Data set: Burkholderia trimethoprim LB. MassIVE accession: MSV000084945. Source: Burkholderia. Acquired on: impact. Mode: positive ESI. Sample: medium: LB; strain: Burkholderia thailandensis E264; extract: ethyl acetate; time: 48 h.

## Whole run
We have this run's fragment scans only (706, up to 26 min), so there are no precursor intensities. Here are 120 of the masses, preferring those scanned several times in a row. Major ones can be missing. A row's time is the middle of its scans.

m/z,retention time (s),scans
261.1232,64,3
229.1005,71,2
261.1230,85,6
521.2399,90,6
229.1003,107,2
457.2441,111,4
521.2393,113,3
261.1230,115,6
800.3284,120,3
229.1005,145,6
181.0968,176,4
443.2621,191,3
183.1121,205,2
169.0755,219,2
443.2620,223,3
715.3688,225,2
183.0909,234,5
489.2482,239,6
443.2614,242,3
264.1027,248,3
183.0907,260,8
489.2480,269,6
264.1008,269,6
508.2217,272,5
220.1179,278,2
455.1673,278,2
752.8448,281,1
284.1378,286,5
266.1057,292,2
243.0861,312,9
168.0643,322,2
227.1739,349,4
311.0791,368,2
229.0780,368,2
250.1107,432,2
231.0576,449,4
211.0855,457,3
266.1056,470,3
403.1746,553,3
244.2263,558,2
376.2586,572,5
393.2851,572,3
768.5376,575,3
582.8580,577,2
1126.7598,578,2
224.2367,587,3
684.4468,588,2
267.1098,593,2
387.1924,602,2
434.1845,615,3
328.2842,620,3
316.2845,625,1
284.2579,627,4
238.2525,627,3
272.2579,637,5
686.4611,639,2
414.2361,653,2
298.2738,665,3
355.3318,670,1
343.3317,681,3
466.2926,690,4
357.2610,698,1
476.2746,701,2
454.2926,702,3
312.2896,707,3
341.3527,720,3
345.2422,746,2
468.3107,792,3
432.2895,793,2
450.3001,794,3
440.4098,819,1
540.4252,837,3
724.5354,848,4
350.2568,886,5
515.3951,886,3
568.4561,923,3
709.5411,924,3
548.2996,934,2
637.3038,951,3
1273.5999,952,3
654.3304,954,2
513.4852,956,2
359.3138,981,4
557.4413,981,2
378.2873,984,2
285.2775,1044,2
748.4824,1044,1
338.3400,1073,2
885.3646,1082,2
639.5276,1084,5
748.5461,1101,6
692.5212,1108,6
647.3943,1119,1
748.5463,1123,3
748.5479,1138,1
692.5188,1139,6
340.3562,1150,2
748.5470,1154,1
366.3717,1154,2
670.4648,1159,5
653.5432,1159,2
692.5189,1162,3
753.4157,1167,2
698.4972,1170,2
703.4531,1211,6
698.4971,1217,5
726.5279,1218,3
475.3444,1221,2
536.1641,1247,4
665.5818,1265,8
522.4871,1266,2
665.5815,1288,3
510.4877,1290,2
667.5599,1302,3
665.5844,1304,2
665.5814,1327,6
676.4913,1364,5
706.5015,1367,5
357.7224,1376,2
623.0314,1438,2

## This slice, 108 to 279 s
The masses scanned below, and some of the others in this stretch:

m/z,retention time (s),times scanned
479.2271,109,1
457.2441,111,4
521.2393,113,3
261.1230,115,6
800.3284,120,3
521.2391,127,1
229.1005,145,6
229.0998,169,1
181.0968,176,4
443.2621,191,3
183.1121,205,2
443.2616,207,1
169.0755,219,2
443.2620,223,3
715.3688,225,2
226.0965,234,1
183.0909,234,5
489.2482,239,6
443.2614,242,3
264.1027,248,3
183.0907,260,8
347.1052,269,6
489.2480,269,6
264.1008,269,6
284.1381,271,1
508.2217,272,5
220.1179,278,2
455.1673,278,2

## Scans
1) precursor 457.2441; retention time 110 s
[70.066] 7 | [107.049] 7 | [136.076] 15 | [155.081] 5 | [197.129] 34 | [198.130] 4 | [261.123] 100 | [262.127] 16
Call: Tentatively Mabetailiamide, CC(C)C1NC(=O)C2CCCN2C(=O)C(Cc2ccc(O)cc2)NC(=O)C2CCCN2C1=O or a related isomer (C24H32N4O5, [M+H]+). Likely class: Carboxylic acids and derivatives.
Annotated peaks: 261.123 = C14H17N2O3+ | 197.129 = C10H17N2O2+ | 155.081 = C7H11N2O2+ | 136.076 = C8H10NO+ | 107.049 = C7H7O+ | 70.066 = C4H8N+

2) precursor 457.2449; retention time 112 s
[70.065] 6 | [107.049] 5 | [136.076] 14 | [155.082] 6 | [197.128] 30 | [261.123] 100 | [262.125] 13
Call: Tentatively Mabetailiamide, CC(C)C1NC(=O)C2CCCN2C(=O)C(Cc2ccc(O)cc2)NC(=O)C2CCCN2C1=O or a related isomer (C24H32N4O5, [M+H]+).
Annotated peaks: 261.123 = C14H17N2O3+ | 197.128 = C10H17N2O2+ | 155.082 = C7H11N2O2+ | 136.076 = C8H10NO+ | 107.049 = C7H7O+ | 70.065 = C4H8N+

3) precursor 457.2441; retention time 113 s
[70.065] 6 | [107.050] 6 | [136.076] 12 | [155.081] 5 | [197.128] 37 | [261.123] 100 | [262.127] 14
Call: Tentatively Mabetailiamide, CC(C)C1NC(=O)C2CCCN2C(=O)C(Cc2ccc(O)cc2)NC(=O)C2CCCN2C1=O or a related isomer (C24H32N4O5, [M+H]+).
Annotated peaks: 261.123 = C14H17N2O3+ | 197.128 = C10H17N2O2+ | 155.081 = C7H11N2O2+ | 136.076 = C8H10NO+ | 107.050 = C7H7O+ | 70.065 = C4H8N+

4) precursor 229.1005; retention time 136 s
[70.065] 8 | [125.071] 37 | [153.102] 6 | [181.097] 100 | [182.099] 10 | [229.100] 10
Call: Tentatively cyclo(methionylpropyl), CSCCC1NC(=O)C2CCCN2C1=O or a related isomer (C10H16N2O2S, [M+H]+).
Annotated peaks: 229.100 = C10H17N2O2S+ (precursor) | 181.097 = C9H13N2O2+ (CH4S lost) | 153.102 = C8H13N2O+ (C2H4OS lost) | 125.071 = C6H9N2O+ | 70.065 = C4H8N+

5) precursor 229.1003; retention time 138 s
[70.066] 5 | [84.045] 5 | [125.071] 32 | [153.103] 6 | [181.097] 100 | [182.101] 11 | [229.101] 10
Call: Tentatively cyclo(methionylpropyl), CSCCC1NC(=O)C2CCCN2C1=O or a related isomer (C10H16N2O2S, [M+H]+).
Annotated peaks: 229.101 = C10H17N2O2S+ (precursor) | 181.097 = C9H13N2O2+ (CH4S lost) | 153.103 = C8H13N2O+ (C2H4OS lost) | 125.071 = C6H9N2O+ | 84.045 = C4H6NO+ | 70.066 = C4H8N+

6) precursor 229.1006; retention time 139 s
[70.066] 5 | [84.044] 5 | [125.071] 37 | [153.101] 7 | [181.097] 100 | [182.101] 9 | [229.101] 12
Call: Tentatively cyclo(methionylpropyl), CSCCC1NC(=O)C2CCCN2C1=O or a related isomer (C10H16N2O2S, [M+H]+).
Annotated peaks: 229.101 = C10H17N2O2S+ (precursor) | 181.097 = C9H13N2O2+ (CH4S lost) | 153.101 = C8H13N2O+ (C2H4OS lost) | 125.071 = C6H9N2O+ | 84.044 = C4H6NO+ | 70.066 = C4H8N+

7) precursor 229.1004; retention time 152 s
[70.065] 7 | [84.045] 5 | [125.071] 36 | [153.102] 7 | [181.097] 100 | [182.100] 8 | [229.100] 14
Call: Tentatively cyclo(methionylpropyl), CSCCC1NC(=O)C2CCCN2C1=O or a related isomer (C10H16N2O2S, [M+H]+).
Annotated peaks: 229.100 = C10H17N2O2S+ (precursor) | 181.097 = C9H13N2O2+ (CH4S lost) | 153.102 = C8H13N2O+ (C2H4OS lost) | 125.071 = C6H9N2O+ | 84.045 = C4H6NO+ | 70.065 = C4H8N+

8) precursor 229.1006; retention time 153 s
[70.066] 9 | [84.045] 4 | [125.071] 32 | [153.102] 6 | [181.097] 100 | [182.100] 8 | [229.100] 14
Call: Tentatively cyclo(methionylpropyl), CSCCC1NC(=O)C2CCCN2C1=O or a related isomer (C10H16N2O2S, [M+H]+).
Annotated peaks: 229.100 = C10H17N2O2S+ (precursor) | 181.097 = C9H13N2O2+ (CH4S lost) | 153.102 = C8H13N2O+ (C2H4OS lost) | 125.071 = C6H9N2O+ | 84.045 = C4H6NO+ | 70.066 = C4H8N+

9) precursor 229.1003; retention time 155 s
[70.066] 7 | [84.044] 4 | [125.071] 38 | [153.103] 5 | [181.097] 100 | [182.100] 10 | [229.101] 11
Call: Tentatively cyclo(methionylpropyl), CSCCC1NC(=O)C2CCCN2C1=O or a related isomer (C10H16N2O2S, [M+H]+).
Annotated peaks: 229.101 = C10H17N2O2S+ (precursor) | 181.097 = C9H13N2O2+ (CH4S lost) | 153.103 = C8H13N2O+ (C2H4OS lost) | 125.071 = C6H9N2O+ | 84.044 = C4H6NO+ | 70.066 = C4H8N+

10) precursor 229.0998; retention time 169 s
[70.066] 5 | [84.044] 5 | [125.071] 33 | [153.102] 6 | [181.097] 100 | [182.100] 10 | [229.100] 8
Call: Tentatively cyclo(methionylpropyl), CSCCC1NC(=O)C2CCCN2C1=O or a related isomer (C10H16N2O2S, [M+H]+).
Annotated peaks: 229.100 = C10H17N2O2S+ (precursor) | 181.097 = C9H13N2O2+ (CH4S lost) | 153.102 = C8H13N2O+ (C2H4OS lost) | 125.071 = C6H9N2O+ | 84.044 = C4H6NO+ | 70.066 = C4H8N+

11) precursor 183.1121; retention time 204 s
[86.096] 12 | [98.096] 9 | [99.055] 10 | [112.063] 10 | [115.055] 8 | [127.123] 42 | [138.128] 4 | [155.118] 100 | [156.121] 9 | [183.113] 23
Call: Ion C9H15N2O2+, likely [M+H]+ of C9H14N2O2; structure open.
Annotated peaks: 183.113 = C9H15N2O2+ (precursor) | 155.118 = C8H15N2O+ (CO lost) | 127.123 = C7H15N2+ (C2O2 lost) | 99.055 = C4H7N2O+ (C5H8O lost) | 98.096 = C6H12N+ (C3H3NO2 lost) | 86.096 = C5H12N+ (C4H3NO2 lost)
Possible structures for C9H14N2O2 [M+H]+ (probability): Cyclo(dehydroala-Leu), C=C1NC(=O)C(CC(C)C)NC1=O: 25% | Brevibactin B, CC=C1NC(=O)C(C(C)C)NC1=O: 4% | other: 71%

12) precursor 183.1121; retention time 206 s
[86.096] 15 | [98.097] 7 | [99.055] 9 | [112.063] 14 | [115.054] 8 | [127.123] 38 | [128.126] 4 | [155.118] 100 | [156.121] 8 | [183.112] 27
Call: Ion C9H15N2O2+, likely [M+H]+ of C9H14N2O2; structure open.
Annotated peaks: 183.112 = C9H15N2O2+ (precursor) | 155.118 = C8H15N2O+ (CO lost) | 127.123 = C7H15N2+ (C2O2 lost) | 99.055 = C4H7N2O+ (C5H8O lost) | 98.097 = C6H12N+ (C3H3NO2 lost) | 86.096 = C5H12N+ (C4H3NO2 lost)
Possible structures for C9H14N2O2 [M+H]+ (probability): Cyclo(dehydroala-Leu), C=C1NC(=O)C(CC(C)C)NC1=O: 25% | Brevibactin B, CC=C1NC(=O)C(C(C)C)NC1=O: 4% | other: 71%

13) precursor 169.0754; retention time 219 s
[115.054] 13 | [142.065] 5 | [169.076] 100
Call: Tentatively Norharman, c1ccc2c(c1)[nH]c1cnccc12 or a related isomer (C11H8N2, [M+H]+). Likely class: Indoles and derivatives.
Annotated peaks: 169.076 = C11H9N2+ (precursor) | 142.065 = C10H8N+ (HCN lost) | 115.054 = C9H7+ (C2H2N2 lost)
Possible structures for C11H8N2 [M+H]+ (probability): Norharman, c1ccc2c(c1)[nH]c1cnccc12: 27% | 5-Carboline, c1ccc2c(c1)[nH]c1ccncc12: 4% | other: 69%

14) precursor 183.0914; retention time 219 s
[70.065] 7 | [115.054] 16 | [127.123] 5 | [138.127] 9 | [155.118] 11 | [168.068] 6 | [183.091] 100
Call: Ion C12H11N2+, likely [M+H]+ of C12H10N2; structure open.

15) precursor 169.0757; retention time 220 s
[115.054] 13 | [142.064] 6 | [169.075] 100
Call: Tentatively Norharman, c1ccc2c(c1)[nH]c1cnccc12 or a related isomer (C11H8N2, [M+H]+).
Annotated peaks: 169.075 = C11H9N2+ (precursor) | 142.064 = C10H8N+ (HCN lost) | 115.054 = C9H7+ (C2H2N2 lost)
Possible structures for C11H8N2 [M+H]+ (probability): Norharman, c1ccc2c(c1)[nH]c1cnccc12: 27% | 5-Carboline, c1ccc2c(c1)[nH]c1ccncc12: 4% | other: 69%

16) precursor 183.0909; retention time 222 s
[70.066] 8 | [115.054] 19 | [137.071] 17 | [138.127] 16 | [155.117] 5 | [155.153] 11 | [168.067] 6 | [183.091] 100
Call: Tentatively Harman, Cc1nccc2c1[nH]c1ccccc12 (C12H10N2, [M+H]+).

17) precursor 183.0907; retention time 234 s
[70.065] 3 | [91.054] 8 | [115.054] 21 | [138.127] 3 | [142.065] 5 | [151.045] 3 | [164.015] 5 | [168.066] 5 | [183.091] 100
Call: Likely Harman, Cc1nccc2c1[nH]c1ccccc12 (C12H10N2, [M+H]+). Likely class: Harmala alkaloids.
Annotated peaks: 183.091 = C12H11N2+ (precursor) | 142.065 = C10H8N+ (C2H3N lost) | 115.054 = C9H7+ (C3H4N2 lost) | 91.054 = C7H7+ (C5H4N2 lost)
Possible structures for C12H10N2 [M+H]+ (probability): Harman, Cc1nccc2c1[nH]c1ccccc12: 87% | other: 13%

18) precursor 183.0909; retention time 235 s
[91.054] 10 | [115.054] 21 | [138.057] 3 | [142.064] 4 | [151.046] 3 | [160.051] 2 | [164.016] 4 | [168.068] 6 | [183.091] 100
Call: Likely Harman, Cc1nccc2c1[nH]c1ccccc12 (C12H10N2, [M+H]+). Likely class: Harmala alkaloids.
Annotated peaks: 183.091 = C12H11N2+ (precursor) | 142.064 = C10H8N+ (C2H3N lost) | 115.054 = C9H7+ (C3H4N2 lost) | 91.054 = C7H7+ (C5H4N2 lost)
Possible structures for C12H10N2 [M+H]+ (probability): Harman, Cc1nccc2c1[nH]c1ccccc12: 90% | other: 10%

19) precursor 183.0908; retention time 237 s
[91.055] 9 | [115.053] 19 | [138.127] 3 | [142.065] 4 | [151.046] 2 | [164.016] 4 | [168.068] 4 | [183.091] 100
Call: Likely Harman, Cc1nccc2c1[nH]c1ccccc12 (C12H10N2, [M+H]+). Likely class: Harmala alkaloids.
Annotated peaks: 183.091 = C12H11N2+ (precursor) | 142.065 = C10H8N+ (C2H3N lost) | 115.053 = C9H7+ (C3H4N2 lost) | 91.055 = C7H7+ (C5H4N2 lost)
Possible structures for C12H10N2 [M+H]+ (probability): Harman, Cc1nccc2c1[nH]c1ccccc12: 88% | other: 12%

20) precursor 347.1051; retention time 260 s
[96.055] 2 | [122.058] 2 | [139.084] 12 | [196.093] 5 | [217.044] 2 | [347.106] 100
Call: Ranked ion formulas (unconfirmed): C11H20N2NaO9+, score 0.25. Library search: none.

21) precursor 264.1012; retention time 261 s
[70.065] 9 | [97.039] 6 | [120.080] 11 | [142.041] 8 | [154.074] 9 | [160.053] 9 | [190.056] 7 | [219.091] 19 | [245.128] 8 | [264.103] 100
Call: Tentative composition C17H14NO2+. This scan alone may not settle the call.

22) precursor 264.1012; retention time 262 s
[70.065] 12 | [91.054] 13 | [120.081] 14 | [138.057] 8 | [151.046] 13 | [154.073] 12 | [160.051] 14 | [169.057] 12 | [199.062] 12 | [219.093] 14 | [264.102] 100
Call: Tentative composition C17H14NO2+. This scan alone may not settle the call.

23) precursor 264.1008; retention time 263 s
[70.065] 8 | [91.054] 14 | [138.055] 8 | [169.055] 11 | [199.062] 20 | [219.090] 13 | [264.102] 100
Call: Tentative composition C17H14NO2+. This scan alone may not settle the call.
Annotated peaks: 264.102 = C17H14NO2+ (precursor) | 138.055 = C7H8NO2+ | 91.054 = C7H7+

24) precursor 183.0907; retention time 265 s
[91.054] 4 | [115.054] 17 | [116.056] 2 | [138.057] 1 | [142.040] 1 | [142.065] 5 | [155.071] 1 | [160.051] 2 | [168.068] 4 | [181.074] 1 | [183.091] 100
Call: Likely Harman, Cc1nccc2c1[nH]c1ccccc12 (C12H10N2, [M+H]+). Likely class: Harmala alkaloids.
Annotated peaks: 183.091 = C12H11N2+ (precursor) | 142.065 = C10H8N+ (C2H3N lost) | 115.054 = C9H7+ (C3H4N2 lost) | 91.054 = C7H7+ (C5H4N2 lost)
Possible structures for C12H10N2 [M+H]+ (probability): Harman, Cc1nccc2c1[nH]c1ccccc12: 89% | other: 11%

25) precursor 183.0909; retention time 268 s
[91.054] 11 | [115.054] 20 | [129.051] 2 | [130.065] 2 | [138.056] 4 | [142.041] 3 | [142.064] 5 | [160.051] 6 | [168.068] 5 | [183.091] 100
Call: Likely Harman, Cc1nccc2c1[nH]c1ccccc12 (C12H10N2, [M+H]+).
Annotated peaks: 183.091 = C12H11N2+ (precursor) | 142.064 = C10H8N+ (C2H3N lost) | 130.065 = C9H8N+ (C3H3N lost) | 115.054 = C9H7+ (C3H4N2 lost) | 91.054 = C7H7+ (C5H4N2 lost)
Possible structures for C12H10N2 [M+H]+ (probability): Harman, Cc1nccc2c1[nH]c1ccccc12: 89% | other: 11%

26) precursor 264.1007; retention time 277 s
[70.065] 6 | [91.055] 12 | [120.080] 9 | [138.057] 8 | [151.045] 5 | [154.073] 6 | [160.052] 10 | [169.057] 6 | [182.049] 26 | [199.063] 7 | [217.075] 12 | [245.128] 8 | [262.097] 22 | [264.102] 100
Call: Tentative composition C17H14NO2+. This scan alone may not settle the call.

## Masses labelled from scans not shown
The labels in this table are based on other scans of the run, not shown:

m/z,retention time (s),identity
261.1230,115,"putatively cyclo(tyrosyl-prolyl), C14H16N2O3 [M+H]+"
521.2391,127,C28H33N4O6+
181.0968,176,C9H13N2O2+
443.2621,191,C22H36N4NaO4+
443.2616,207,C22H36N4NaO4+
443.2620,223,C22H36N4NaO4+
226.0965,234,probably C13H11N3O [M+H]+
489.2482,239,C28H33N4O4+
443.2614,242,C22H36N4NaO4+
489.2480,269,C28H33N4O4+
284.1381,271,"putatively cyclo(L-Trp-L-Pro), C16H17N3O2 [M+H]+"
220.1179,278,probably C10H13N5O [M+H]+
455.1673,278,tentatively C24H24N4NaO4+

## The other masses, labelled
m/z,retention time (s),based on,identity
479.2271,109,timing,probably [M+Na]+ of the molecule that gives 457.2441 (tentatively Mabetailiamide or an isomer)
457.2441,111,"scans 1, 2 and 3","tentatively Mabetailiamide or an isomer, C24H32N4O5 [M+H]+"
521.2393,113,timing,probably [2M+H]+ of the molecule that gives 261.1230 (putatively cyclo(tyrosyl-prolyl))
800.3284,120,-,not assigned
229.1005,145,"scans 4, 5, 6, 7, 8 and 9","tentatively cyclo(methionylpropyl) or an isomer, C10H16N2O2S [M+H]+"
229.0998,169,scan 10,"tentatively cyclo(methionylpropyl) or an isomer, C10H16N2O2S [M+H]+"
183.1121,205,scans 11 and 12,probably C9H14N2O2 [M+H]+
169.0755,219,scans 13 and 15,"tentatively Norharman or an isomer, C11H8N2 [M+H]+"
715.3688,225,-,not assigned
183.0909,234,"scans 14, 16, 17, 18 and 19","likely Harman, C12H10N2 [M+H]+"
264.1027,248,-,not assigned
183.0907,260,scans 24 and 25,"likely Harman, C12H10N2 [M+H]+"
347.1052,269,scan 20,not assigned
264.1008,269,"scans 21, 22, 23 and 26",tentatively C17H14NO2+
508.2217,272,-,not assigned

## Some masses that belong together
- At 111 s, 2 masses probably come from one molecule, tentatively Mabetailiamide or an isomer (C24H32N4O5): 457.2441 [M+H]+ and 479.2271 [M+Na]+.
- At 115 s, 2 masses probably come from one molecule, putatively cyclo(tyrosyl-prolyl) (C14H16N2O3): 261.1230 [M+H]+ and 521.2393 [2M+H]+.